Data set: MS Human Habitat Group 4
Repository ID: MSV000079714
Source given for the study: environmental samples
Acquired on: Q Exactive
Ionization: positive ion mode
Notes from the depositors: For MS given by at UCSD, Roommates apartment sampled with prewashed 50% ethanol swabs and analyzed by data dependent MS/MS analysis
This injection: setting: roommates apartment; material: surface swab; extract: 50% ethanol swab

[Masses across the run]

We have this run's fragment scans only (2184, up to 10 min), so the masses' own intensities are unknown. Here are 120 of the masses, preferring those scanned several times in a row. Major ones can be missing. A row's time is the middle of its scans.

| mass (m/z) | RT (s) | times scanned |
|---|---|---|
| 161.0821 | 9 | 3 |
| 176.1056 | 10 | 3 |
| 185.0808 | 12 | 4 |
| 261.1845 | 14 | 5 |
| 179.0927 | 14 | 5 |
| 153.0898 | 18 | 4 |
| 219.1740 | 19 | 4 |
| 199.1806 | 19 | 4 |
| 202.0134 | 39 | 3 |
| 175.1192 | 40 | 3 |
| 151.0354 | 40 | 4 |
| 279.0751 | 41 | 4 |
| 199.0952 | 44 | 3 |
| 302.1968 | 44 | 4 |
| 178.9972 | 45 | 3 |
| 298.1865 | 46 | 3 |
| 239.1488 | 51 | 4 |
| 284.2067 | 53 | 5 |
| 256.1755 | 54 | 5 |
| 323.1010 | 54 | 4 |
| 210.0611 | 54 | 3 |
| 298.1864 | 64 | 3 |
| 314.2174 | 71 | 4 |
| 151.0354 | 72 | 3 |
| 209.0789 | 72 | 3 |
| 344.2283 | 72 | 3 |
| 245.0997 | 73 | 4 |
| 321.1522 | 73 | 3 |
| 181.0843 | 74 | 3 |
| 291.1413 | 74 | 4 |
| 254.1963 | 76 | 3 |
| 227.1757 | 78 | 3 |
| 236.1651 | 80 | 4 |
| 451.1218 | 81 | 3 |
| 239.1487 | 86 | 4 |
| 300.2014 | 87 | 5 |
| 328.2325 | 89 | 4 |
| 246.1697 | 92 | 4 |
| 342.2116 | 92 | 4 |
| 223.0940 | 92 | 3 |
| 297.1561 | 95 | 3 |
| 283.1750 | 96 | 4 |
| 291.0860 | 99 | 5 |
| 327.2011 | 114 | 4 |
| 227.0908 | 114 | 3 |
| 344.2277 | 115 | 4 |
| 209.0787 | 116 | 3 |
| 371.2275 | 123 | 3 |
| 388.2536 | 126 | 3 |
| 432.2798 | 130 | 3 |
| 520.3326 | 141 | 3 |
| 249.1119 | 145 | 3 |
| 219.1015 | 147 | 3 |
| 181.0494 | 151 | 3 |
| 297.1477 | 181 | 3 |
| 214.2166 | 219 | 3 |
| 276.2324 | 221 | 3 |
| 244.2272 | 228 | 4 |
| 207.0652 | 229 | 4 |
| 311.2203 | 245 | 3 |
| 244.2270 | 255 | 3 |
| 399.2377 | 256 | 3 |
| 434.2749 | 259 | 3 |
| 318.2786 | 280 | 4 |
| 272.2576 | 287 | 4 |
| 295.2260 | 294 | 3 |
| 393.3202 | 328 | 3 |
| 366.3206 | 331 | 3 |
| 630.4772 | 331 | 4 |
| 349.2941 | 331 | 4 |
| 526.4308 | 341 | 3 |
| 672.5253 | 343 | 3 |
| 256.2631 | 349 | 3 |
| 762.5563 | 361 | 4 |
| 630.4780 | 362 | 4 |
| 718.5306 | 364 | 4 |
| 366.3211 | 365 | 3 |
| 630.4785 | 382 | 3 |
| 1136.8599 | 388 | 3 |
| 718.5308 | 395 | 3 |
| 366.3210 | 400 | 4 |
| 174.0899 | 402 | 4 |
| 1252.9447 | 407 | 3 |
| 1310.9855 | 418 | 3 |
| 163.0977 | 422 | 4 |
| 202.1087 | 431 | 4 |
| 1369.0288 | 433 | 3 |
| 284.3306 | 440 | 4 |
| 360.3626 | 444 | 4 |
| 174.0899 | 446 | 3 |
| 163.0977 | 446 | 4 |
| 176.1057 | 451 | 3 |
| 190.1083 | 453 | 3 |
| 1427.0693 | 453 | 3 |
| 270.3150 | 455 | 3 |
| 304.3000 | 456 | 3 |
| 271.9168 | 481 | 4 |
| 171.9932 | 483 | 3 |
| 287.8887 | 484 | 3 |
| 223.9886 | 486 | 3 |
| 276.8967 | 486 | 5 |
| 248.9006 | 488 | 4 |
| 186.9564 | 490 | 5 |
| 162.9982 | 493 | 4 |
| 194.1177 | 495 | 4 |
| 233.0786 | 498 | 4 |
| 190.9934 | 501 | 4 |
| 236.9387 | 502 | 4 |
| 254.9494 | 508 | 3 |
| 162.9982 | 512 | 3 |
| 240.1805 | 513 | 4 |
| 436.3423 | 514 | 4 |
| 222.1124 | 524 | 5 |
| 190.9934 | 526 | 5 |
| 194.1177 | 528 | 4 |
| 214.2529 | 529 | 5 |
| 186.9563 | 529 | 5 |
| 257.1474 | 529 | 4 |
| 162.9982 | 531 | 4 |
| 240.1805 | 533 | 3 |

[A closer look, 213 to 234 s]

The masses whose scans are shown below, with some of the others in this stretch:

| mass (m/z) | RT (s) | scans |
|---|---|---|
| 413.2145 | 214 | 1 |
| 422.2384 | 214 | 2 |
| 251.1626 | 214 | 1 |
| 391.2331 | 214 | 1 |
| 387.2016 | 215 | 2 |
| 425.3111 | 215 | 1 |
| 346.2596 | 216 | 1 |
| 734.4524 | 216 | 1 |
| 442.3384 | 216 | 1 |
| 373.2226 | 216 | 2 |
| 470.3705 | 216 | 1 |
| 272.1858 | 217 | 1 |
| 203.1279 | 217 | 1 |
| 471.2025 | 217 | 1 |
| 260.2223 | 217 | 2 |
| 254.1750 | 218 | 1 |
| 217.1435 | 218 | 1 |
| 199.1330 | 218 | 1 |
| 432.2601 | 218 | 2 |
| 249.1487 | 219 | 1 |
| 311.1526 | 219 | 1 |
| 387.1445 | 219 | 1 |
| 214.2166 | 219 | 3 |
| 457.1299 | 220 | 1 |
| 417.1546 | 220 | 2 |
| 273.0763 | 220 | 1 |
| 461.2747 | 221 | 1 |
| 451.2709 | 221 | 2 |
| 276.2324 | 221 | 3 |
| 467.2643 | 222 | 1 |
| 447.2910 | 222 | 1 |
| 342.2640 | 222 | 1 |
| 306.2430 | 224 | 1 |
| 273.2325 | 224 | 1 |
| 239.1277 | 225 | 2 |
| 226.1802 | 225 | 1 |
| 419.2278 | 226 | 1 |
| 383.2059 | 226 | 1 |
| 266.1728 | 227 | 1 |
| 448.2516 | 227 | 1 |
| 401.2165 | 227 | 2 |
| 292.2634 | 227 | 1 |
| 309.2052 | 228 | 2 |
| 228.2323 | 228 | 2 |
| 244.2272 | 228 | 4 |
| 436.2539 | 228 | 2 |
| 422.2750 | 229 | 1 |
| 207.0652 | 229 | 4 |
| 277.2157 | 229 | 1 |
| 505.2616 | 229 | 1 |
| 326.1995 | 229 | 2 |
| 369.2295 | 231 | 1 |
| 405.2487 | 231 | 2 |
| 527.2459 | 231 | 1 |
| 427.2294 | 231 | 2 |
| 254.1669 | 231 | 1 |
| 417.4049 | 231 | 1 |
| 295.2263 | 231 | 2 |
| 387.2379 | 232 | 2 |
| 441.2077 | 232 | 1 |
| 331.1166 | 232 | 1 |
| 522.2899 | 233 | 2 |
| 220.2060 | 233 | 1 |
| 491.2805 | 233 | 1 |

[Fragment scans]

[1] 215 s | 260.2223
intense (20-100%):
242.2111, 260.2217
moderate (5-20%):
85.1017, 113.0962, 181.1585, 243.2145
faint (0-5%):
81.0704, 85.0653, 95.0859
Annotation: The ion is C14H30NO3+.
Fragment ions: m/z 85.1017 C6H13+ | m/z 95.0859 C7H11+ | m/z 113.0962 C7H13O+ | m/z 181.1585 C12H21O+ | m/z 242.2111 C14H28NO2+ loss of H2O | m/z 260.2217 precursor

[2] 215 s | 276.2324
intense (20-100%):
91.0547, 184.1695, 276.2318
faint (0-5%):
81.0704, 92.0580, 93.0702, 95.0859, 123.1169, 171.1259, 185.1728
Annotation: C18H30NO+; most likely C18H30NO as [M]+. No structure assigned.
Fragment ions: m/z 81.0704 C6H9+ | m/z 91.0547 C7H7+ | m/z 93.0702 C7H9+ | m/z 95.0859 C7H11+ | m/z 123.1169 C9H15+ | m/z 184.1695 C11H22NO+ loss of C7H8 | m/z 276.2318 precursor
Chance of each structure for C18H30NO [M]+: CC(=O)CCCCCCC[N+](C)(C)Cc1ccccc1 (in silico) 0.21 | not listed 0.79

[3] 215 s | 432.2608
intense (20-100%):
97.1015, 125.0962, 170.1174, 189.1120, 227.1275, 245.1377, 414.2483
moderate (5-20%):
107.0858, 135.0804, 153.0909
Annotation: C21H38NO8+; most likely C21H37NO8 as [M+H]+. No structure assigned.
Fragment ions: m/z 97.1015 C7H13+ | m/z 107.0858 C8H11+ | m/z 125.0962 C8H13O+ | m/z 135.0804 C9H11O+ | m/z 153.0909 C9H13O2+ | m/z 170.1174 C9H16NO2+ | m/z 189.1120 C9H17O4+ | m/z 227.1275 C12H19O4+ | m/z 245.1377 C12H21O5+ | m/z 414.2483 C21H36NO7+ loss of H2O

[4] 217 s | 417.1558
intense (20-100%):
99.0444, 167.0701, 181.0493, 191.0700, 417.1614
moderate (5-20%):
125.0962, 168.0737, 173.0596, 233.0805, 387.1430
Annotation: The ion is C22H25O8+.
Fragment ions: m/z 99.0444 C5H7O2+ | m/z 125.0962 C8H13O+ | m/z 167.0701 C9H11O3+ | m/z 173.0596 C11H9O2+ | m/z 181.0493 C9H9O4+ | m/z 191.0700 C11H11O3+ | m/z 233.0805 C13H13O4+ | m/z 387.1430 C21H23O7+ loss of CH2O

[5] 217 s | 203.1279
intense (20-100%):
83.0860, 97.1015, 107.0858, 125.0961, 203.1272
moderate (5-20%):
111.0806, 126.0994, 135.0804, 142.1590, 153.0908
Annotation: [M+H]+ of C10H18O4; best candidate, uncertain: COC(=O)CCCCCCCC(=O)O.
Fragment ions: m/z 83.0860 C6H11+ | m/z 97.1015 C7H13+ | m/z 107.0858 C8H11+ | m/z 111.0806 C7H11O+ loss of C3H8O3 | m/z 125.0961 C8H13O+ loss of C2H6O3 | m/z 135.0804 C9H11O+ | m/z 153.0908 C9H13O2+ | m/z 203.1272 precursor
Chance of each structure for C10H18O4 [M+H]+: COC(=O)CCCCCCCC(=O)O 0.63 | Sebacic acid, O=C(O)CCCCCCCCC(=O)O 0.09 | not listed 0.28

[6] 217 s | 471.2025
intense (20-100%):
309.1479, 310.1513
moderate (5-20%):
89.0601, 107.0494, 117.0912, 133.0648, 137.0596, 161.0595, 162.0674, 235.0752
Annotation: Best ion formula, uncertain: C26H31O8+.
Fragment ions: m/z 89.0601 C4H9O2+ | m/z 107.0494 C7H7O+ | m/z 117.0912 C6H13O2+ | m/z 133.0648 C9H9O+ | m/z 137.0596 C8H9O2+ | m/z 161.0595 C10H9O2+ | m/z 162.0674 C10H10O2+• | m/z 235.0752 C16H11O2+ | m/z 309.1479 C20H21O3+

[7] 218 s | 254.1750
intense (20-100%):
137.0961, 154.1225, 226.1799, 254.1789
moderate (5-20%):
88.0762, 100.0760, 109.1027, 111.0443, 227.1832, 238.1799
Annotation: Best ion formula, uncertain: C14H24NO3+.
Fragment ions: m/z 88.0762 C4H10NO+ | m/z 100.0760 C5H10NO+ | m/z 111.0443 C6H7O2+ | m/z 137.0961 C9H13O+ | m/z 154.1225 C9H16NO+ | m/z 226.1799 C13H24NO2+ loss of CO

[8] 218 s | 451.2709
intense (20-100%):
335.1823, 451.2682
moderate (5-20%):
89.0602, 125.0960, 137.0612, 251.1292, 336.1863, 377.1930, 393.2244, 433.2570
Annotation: Low-mass fragments fit 89.0602 C4H9O2+.

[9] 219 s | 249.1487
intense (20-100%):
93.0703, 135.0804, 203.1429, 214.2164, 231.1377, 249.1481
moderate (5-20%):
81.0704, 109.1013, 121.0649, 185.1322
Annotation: Losses from the precursor: H2O to 231.1377, CH2O2 to 203.1429, CH2O2 + H2O to 185.1322. Low-mass fragments fit 121.0649 C8H9O+, 109.1013 C8H13+, 93.0703 C7H9+, 81.0704 C6H9+.

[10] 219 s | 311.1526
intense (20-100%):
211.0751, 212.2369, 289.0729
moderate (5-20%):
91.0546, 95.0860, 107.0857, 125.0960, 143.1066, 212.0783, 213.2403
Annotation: Low-mass fragments fit 143.1066 C8H15O2+, 107.0857 C8H11+, 95.0860 C7H11+, 91.0546 C7H7+.

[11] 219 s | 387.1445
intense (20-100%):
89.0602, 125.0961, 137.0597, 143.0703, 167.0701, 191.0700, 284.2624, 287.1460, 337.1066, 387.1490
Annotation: Ranked ion formulas (unconfirmed): C21H23O7+, score 0.43; C16H28NaO7S+, score 0.09. Low-mass fragments fit 143.0703 C7H11O3+, 125.0961 C8H13O+, 89.0602 C4H9O2+.

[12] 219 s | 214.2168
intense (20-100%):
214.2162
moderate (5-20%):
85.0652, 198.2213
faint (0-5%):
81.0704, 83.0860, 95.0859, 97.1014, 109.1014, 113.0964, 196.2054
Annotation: The ion is C13H28NO+.
Fragment ions: m/z 81.0704 C6H9+ | m/z 83.0860 C6H11+ | m/z 85.0652 C5H9O+ | m/z 95.0859 C7H11+ | m/z 97.1014 C7H13+ | m/z 109.1014 C8H13+ | m/z 113.0964 C7H13O+ | m/z 196.2054 C13H26N+ loss of H2O | m/z 214.2162 precursor

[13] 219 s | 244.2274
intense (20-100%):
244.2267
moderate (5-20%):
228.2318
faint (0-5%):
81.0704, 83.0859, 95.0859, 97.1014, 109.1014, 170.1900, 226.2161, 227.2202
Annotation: The ion is C14H30NO2+.
Fragment ions: m/z 81.0704 C6H9+ | m/z 83.0859 C6H11+ | m/z 95.0859 C7H11+ | m/z 97.1014 C7H13+ | m/z 109.1014 C8H13+ | m/z 170.1900 C11H24N+ loss of C3H6O2 | m/z 226.2161 C14H28NO+ loss of H2O | m/z 244.2267 precursor

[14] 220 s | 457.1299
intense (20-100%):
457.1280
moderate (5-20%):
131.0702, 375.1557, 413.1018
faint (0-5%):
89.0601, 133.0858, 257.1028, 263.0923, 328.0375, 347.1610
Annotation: Low-mass fragments fit 89.0601 C4H9O2+.

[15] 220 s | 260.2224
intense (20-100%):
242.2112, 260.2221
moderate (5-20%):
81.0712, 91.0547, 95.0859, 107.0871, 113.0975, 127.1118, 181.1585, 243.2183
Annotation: Ranked ion formulas (unconfirmed): C14H30NO3+, score 0.92. Top candidate: [M+H]+ of C14H29NO3. Under C14H30NO3+: assigned product ions: 242.2112 C14H28NO2+, 181.1585 C12H21O+, 127.1118 C8H15O+, 95.0859 C7H11+, 91.0547 C7H7+. Losses from the precursor: H2O to 242.2112.

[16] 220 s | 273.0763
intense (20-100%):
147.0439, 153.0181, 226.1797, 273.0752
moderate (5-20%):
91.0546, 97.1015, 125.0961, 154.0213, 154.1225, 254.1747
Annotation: C15H13O5+; most likely C15H12O5 as [M+H]+. No structure assigned.
Fragment ions: m/z 91.0546 C7H7+ | m/z 147.0439 C9H7O2+ | m/z 153.0181 C7H5O4+ | m/z 273.0752 precursor
Chance of each structure for C15H12O5 [M+H]+: naringenin, O=C1CC(c2ccc(O)cc2)Oc2cc(O)cc(O)c21 0.14 | Naringenin chalcone, O=C(C=Cc1ccc(O)cc1)c1c(O)cc(O)cc1O 0.06 | not listed 0.80

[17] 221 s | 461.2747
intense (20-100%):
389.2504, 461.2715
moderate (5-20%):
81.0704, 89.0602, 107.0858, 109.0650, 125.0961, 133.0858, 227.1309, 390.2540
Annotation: Low-mass fragments fit 125.0961 C8H13O+, 109.0650 C7H9O+, 107.0858 C8H11+, 89.0602 C4H9O2+, 81.0704 C6H9+.

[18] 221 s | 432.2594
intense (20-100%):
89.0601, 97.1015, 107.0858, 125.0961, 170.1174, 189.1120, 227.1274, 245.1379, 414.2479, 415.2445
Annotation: C21H38NO8+; most likely C21H37NO8 as [M+H]+. No structure assigned.
Fragment ions: m/z 89.0601 C4H9O2+ | m/z 97.1015 C7H13+ | m/z 107.0858 C8H11+ | m/z 125.0961 C8H13O+ | m/z 170.1174 C9H16NO2+ | m/z 189.1120 C9H17O4+ | m/z 227.1274 C12H19O4+ | m/z 245.1379 C12H21O5+ | m/z 414.2479 C21H36NO7+ loss of H2O

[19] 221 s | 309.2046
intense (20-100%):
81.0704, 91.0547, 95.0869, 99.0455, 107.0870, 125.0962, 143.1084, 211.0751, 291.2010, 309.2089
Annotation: The ion is C18H29O4+. A better scan would help confirm this.

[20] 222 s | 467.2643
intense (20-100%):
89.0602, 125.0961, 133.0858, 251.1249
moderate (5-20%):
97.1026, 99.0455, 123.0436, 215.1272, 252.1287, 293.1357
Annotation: Low-mass fragments fit 125.0961 C8H13O+, 89.0602 C4H9O2+.

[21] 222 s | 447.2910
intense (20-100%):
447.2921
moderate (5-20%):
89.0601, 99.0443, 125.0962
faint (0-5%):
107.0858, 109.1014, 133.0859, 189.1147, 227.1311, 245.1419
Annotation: Best ion formula, uncertain: C21H44NaO8+. This ion alone may not settle the call.

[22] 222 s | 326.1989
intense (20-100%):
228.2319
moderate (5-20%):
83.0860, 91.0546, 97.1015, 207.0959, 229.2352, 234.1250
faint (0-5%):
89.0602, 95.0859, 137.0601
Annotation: Best ion formula, uncertain: C14H32NO5S+.
Fragment ions: m/z 83.0860 C6H11+ | m/z 89.0602 C4H9O2+ | m/z 91.0546 C7H7+ | m/z 95.0859 C7H11+ | m/z 97.1015 C7H13+ | m/z 137.0601 C8H9O2+ | m/z 228.2319 C14H30NO+ loss of H2O4S

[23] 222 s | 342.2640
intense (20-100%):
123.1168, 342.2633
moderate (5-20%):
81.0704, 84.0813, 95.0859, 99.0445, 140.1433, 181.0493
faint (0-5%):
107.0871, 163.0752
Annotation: Ranked ion formulas (unconfirmed): C19H36NO4+, score 0.74. Under C19H36NO4+: assigned product ions: 163.0752 C10H11O2+, 140.1433 C9H18N+, 123.1168 C9H15+, 99.0445 C5H7O2+, 95.0859 C7H11+, 84.0813 C5H10N+, 81.0704 C6H9+.

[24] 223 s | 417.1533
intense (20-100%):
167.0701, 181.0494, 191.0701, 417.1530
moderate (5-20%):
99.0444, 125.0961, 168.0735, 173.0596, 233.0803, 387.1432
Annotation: Best ion formula, uncertain: C22H25O8+. A better scan would help confirm this.
Fragment ions: m/z 99.0444 C5H7O2+ | m/z 125.0961 C8H13O+ | m/z 167.0701 C9H11O3+ | m/z 173.0596 C11H9O2+ | m/z 181.0494 C9H9O4+ | m/z 191.0701 C11H11O3+ | m/z 233.0803 C13H13O4+ | m/z 387.1432 C21H23O7+ loss of CH2O | m/z 417.1530 precursor
Chance of each structure: Ciwujiatone, COc1cc(C(=O)C2COC(c3cc(OC)c(O)c(OC)c3)C2CO)cc(OC)c1O as [M+H-H2O]+ 0.13 | COc1cc(C2OCC3C(c4cc(OC)c5c(c4)OCO5)OCC23)cc(OC)c1O as [M+H]+ 0.03 | not listed 0.84

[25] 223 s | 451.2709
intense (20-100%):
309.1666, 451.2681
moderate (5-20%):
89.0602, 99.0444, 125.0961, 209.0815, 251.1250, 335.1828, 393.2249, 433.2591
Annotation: Losses from the precursor: H2O to 433.2591. Low-mass fragments fit 125.0961 C8H13O+, 99.0444 C5H7O2+, 89.0602 C4H9O2+.

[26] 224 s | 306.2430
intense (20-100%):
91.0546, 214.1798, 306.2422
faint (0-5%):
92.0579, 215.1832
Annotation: C19H32NO2+; most likely C19H32NO2 as [M]+. No structure assigned. Likely class: Benzene and substituted derivatives.
Fragment ions: m/z 91.0546 C7H7+ | m/z 214.1798 C12H24NO2+ loss of C7H8 | m/z 306.2422 precursor
Chance of each structure for C19H32NO2 [M]+: C[N+](C)(CCCCCCCCCC(=O)O)Cc1ccccc1 (in silico) 0.21 | not listed 0.79

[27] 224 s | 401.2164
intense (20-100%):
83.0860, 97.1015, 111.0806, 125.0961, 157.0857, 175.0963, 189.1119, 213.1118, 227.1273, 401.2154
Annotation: Best ion formula, uncertain: C20H33O8+.
Fragment ions: m/z 83.0860 C6H11+ | m/z 97.1015 C7H13+ | m/z 111.0806 C7H11O+ | m/z 125.0961 C8H13O+ | m/z 157.0857 C8H13O3+ | m/z 175.0963 C8H15O4+ | m/z 189.1119 C9H17O4+ | m/z 213.1118 C11H17O4+ | m/z 227.1273 C12H19O4+ | m/z 401.2154 precursor

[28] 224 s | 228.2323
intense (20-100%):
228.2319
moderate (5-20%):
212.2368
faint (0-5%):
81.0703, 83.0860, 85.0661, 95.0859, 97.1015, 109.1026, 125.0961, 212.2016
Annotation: Best ion formula, uncertain: C14H30NO+.
Fragment ions: m/z 81.0703 C6H9+ | m/z 83.0860 C6H11+ | m/z 95.0859 C7H11+ | m/z 97.1015 C7H13+ | m/z 125.0961 C8H13O+ | m/z 212.2016 C13H26NO+ loss of CH4 | m/z 228.2319 precursor

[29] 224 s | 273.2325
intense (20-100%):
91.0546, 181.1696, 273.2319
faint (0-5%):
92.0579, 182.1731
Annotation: The ion is C18H29N2+.
Fragment ions: m/z 91.0546 C7H7+ | m/z 181.1696 C11H21N2+ loss of C7H8 | m/z 273.2319 precursor

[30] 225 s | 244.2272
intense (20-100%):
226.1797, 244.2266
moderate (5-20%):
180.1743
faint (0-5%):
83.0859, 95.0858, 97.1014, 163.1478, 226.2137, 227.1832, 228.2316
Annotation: The ion is C14H30NO2+.

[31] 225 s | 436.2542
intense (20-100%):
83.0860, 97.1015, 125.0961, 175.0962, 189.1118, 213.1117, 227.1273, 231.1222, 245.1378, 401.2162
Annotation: Best ion formula, uncertain: C20H38NO9+.
Fragment ions: m/z 83.0860 C6H11+ | m/z 97.1015 C7H13+ | m/z 125.0961 C8H13O+ | m/z 175.0962 C8H15O4+ | m/z 189.1118 C9H17O4+ | m/z 213.1117 C11H17O4+ | m/z 227.1273 C12H19O4+ | m/z 231.1222 C11H19O5+ | m/z 245.1378 C12H21O5+ | m/z 401.2162 C20H33O8+ loss of H2O + NH3

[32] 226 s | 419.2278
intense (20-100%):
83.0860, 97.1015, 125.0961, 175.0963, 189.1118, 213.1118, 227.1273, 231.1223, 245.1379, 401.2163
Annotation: Best ion formula, uncertain: C20H35O9+.
Fragment ions: m/z 83.0860 C6H11+ | m/z 97.1015 C7H13+ | m/z 125.0961 C8H13O+ | m/z 175.0963 C8H15O4+ | m/z 189.1118 C9H17O4+ | m/z 213.1118 C11H17O4+ | m/z 227.1273 C12H19O4+ | m/z 231.1223 C11H19O5+ | m/z 245.1379 C12H21O5+ | m/z 401.2163 C20H33O8+ loss of H2O

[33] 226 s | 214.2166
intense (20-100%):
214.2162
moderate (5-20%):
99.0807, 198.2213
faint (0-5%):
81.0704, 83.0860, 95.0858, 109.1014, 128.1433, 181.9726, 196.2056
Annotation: C13H28NO+; most likely C13H27NO as [M+H]+. No structure assigned.
Fragment ions: m/z 81.0704 C6H9+ | m/z 83.0860 C6H11+ | m/z 95.0858 C7H11+ | m/z 99.0807 C6H11O+ | m/z 109.1014 C8H13+ | m/z 128.1433 C8H18N+ loss of C5H10O | m/z 196.2056 C13H26N+ loss of H2O | m/z 214.2162 precursor
Chance of each structure for C13H27NO [M+H]+: 12-(methylamino)dodecan-2-one, CNCCCCCCCCCCC(C)=O 0.10 | not listed 0.90

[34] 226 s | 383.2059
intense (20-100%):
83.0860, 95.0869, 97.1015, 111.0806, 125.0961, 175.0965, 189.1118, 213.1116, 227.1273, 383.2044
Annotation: Ranked ion formulas (unconfirmed): C20H31O7+, score 0.72. Under C20H31O7+: assigned ions: 227.1273 C12H19O4+, 213.1116 C11H17O4+, 189.1118 C9H17O4+, 175.0965 C8H15O4+, 125.0961 C8H13O+, 111.0806 C7H11O+, 97.1015 C7H13+, 83.0860 C6H11+.

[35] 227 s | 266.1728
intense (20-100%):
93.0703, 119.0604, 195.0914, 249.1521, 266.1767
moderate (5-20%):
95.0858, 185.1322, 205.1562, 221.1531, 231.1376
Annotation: Low-mass fragments fit 95.0858 C7H11+.

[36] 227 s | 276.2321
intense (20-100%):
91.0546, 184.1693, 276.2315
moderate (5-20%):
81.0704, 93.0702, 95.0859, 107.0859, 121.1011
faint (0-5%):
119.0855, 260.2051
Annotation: Best ion formula, uncertain: C18H30NO+. This spectrum alone may not be enough to confirm it.
Fragment ions: m/z 81.0704 C6H9+ | m/z 91.0546 C7H7+ | m/z 93.0702 C7H9+ | m/z 95.0859 C7H11+ | m/z 107.0859 C8H11+ | m/z 119.0855 C9H11+ | m/z 121.1011 C9H13+ | m/z 184.1693 C11H22NO+ loss of C7H8 | m/z 276.2315 precursor

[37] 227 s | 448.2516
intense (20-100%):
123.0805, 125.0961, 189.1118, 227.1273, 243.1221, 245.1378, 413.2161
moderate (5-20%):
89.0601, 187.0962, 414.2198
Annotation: Best ion formula, uncertain: C21H38NO9+.
Fragment ions: m/z 89.0601 C4H9O2+ | m/z 123.0805 C8H11O+ | m/z 125.0961 C8H13O+ | m/z 187.0962 C9H15O4+ | m/z 189.1118 C9H17O4+ | m/z 227.1273 C12H19O4+ | m/z 243.1221 C12H19O5+ | m/z 245.1378 C12H21O5+ | m/z 413.2161 C21H33O8+ loss of H2O + NH3

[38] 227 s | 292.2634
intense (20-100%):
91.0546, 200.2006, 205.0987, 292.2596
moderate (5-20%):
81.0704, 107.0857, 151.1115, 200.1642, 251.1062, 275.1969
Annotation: Low-mass fragments fit 107.0857 C8H11+, 91.0546 C7H7+, 81.0704 C6H9+.

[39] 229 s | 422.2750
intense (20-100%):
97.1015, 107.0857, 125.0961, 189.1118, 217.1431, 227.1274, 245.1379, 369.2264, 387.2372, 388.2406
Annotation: Best ion formula, uncertain: C20H40NO8+.
Fragment ions: m/z 97.1015 C7H13+ | m/z 107.0857 C8H11+ | m/z 125.0961 C8H13O+ | m/z 189.1118 C9H17O4+ | m/z 217.1431 C11H21O4+ | m/z 227.1274 C12H19O4+ | m/z 245.1379 C12H21O5+ | m/z 369.2264 C20H33O6+ loss of 2 H2O + NH3 | m/z 387.2372 C20H35O7+ loss of H2O + NH3

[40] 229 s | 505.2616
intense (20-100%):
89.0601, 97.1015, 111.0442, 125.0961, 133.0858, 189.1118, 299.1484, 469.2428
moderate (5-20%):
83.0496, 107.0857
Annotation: Best ion formula, uncertain: C24H41O11+. This ion alone may not settle the call.
Fragment ions: m/z 83.0496 C5H7O+ | m/z 89.0601 C4H9O2+ | m/z 97.1015 C7H13+ | m/z 107.0857 C8H11+ | m/z 111.0442 C6H7O2+ | m/z 125.0961 C8H13O+ | m/z 189.1118 C9H17O4+ | m/z 299.1484 C15H23O6+ | m/z 469.2428 C24H37O9+ loss of 2 H2O

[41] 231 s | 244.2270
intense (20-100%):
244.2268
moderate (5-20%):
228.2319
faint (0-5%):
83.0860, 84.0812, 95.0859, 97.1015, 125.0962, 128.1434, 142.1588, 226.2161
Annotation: The ion is C14H30NO2+.
Fragment ions: m/z 83.0860 C6H11+ | m/z 84.0812 C5H10N+ | m/z 95.0859 C7H11+ | m/z 97.1015 C7H13+ | m/z 125.0962 C8H13O+ | m/z 128.1434 C8H18N+ | m/z 142.1588 C9H20N+ | m/z 226.2161 C14H28NO+ loss of H2O | m/z 244.2268 precursor

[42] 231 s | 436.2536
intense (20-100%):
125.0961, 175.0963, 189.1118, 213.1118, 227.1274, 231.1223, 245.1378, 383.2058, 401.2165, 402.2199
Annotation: Best ion formula, uncertain: C20H38NO9+.
Fragment ions: m/z 125.0961 C8H13O+ | m/z 175.0963 C8H15O4+ | m/z 189.1118 C9H17O4+ | m/z 213.1118 C11H17O4+ | m/z 227.1274 C12H19O4+ | m/z 231.1223 C11H19O5+ | m/z 245.1378 C12H21O5+ | m/z 383.2058 C20H31O7+ loss of 2 H2O + NH3 | m/z 401.2165 C20H33O8+ loss of H2O + NH3

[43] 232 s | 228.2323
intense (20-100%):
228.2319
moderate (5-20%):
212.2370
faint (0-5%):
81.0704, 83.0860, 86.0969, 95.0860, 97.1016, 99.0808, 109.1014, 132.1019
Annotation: The ion is C14H30NO+.
Fragment ions: m/z 81.0704 C6H9+ | m/z 83.0860 C6H11+ | m/z 86.0969 C5H12N+ | m/z 95.0860 C7H11+ | m/z 97.1016 C7H13+ | m/z 99.0808 C6H11O+ | m/z 109.1014 C8H13+ | m/z 228.2319 precursor

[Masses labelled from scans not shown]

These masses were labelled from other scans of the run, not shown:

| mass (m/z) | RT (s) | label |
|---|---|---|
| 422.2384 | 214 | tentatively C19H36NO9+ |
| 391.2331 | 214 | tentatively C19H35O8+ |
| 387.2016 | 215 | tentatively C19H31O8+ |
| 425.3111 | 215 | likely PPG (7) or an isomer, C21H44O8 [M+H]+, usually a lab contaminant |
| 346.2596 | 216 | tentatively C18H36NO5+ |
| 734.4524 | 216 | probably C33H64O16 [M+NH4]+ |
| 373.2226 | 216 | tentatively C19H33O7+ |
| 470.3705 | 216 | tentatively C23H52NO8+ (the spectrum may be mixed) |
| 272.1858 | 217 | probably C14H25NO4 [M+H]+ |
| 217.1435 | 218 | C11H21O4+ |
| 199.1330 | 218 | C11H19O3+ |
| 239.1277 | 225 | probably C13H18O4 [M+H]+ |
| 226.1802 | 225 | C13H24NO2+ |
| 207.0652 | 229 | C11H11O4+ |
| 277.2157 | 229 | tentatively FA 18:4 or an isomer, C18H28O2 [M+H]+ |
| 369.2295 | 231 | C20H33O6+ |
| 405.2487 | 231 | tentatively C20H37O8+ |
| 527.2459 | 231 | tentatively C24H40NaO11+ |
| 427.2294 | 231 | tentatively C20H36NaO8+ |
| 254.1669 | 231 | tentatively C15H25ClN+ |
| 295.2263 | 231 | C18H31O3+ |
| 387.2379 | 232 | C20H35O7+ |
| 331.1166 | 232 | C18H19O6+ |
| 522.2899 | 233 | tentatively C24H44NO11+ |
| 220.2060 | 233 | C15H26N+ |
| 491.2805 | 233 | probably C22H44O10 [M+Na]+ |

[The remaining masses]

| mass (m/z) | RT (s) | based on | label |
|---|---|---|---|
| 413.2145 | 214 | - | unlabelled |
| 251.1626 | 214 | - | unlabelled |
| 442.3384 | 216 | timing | probably [M+NH4]+ of the molecule that gives 425.3111 (likely PPG (7) or an isomer), usually a lab contaminant |
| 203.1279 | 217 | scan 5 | tentatively COC(=O)CCCCCCCC(=O)O, C10H18O4 [M+H]+ |
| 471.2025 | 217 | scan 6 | tentatively C26H31O8+ |
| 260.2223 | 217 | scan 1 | C14H30NO3+ |
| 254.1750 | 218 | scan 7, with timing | probably [M+H-H2O]+ of the molecule that gives 272.1858 (C14H25NO4) |
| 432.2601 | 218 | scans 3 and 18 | probably C21H37NO8 [M+H]+ |
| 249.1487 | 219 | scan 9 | unlabelled |
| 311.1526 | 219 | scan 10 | unlabelled |
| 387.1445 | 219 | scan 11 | unlabelled |
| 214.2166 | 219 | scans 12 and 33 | probably C13H27NO [M+H]+ |
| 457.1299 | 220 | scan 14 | unlabelled |
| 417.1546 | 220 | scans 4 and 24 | C22H25O8+ |
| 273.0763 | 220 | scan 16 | probably C15H12O5 [M+H]+ |
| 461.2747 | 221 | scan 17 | unlabelled |
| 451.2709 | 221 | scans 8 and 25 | unlabelled |
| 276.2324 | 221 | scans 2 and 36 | probably C18H30NO [M]+ |
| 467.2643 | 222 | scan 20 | unlabelled |
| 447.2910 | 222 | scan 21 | tentatively C21H44NaO8+ |
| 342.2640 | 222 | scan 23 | unlabelled |
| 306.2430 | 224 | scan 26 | probably C19H32NO2 [M]+ |
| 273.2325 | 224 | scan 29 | C18H29N2+ |
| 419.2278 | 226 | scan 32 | tentatively C20H35O9+ |
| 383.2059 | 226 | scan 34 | unlabelled |
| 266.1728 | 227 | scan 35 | unlabelled |
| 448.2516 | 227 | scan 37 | tentatively C21H38NO9+ |
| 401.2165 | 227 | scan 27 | tentatively C20H33O8+ |
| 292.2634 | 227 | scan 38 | unlabelled |
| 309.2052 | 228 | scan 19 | probably C18H29O4+ |
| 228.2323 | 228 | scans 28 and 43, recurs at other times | tentatively C14H30NO+ (perhaps background, or a peak's tail) |
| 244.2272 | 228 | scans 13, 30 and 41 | C14H30NO2+ |
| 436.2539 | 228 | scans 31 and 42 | tentatively C20H38NO9+ |
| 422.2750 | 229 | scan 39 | tentatively C20H40NO8+ |
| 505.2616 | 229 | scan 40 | tentatively C24H41O11+ |
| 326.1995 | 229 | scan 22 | tentatively C14H32NO5S+ |
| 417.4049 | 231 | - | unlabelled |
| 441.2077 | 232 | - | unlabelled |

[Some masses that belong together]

- At 215 s, 2 masses probably come from one molecule, likely PPG (7) or an isomer (C21H44O8), usually a lab contaminant: 425.3111 [M+H]+ and 442.3384 [M+NH4]+.
- At 217 s, 2 masses probably come from one molecule, C14H25NO4: 272.1858 [M+H]+ and 254.1750 [M+H-H2O]+.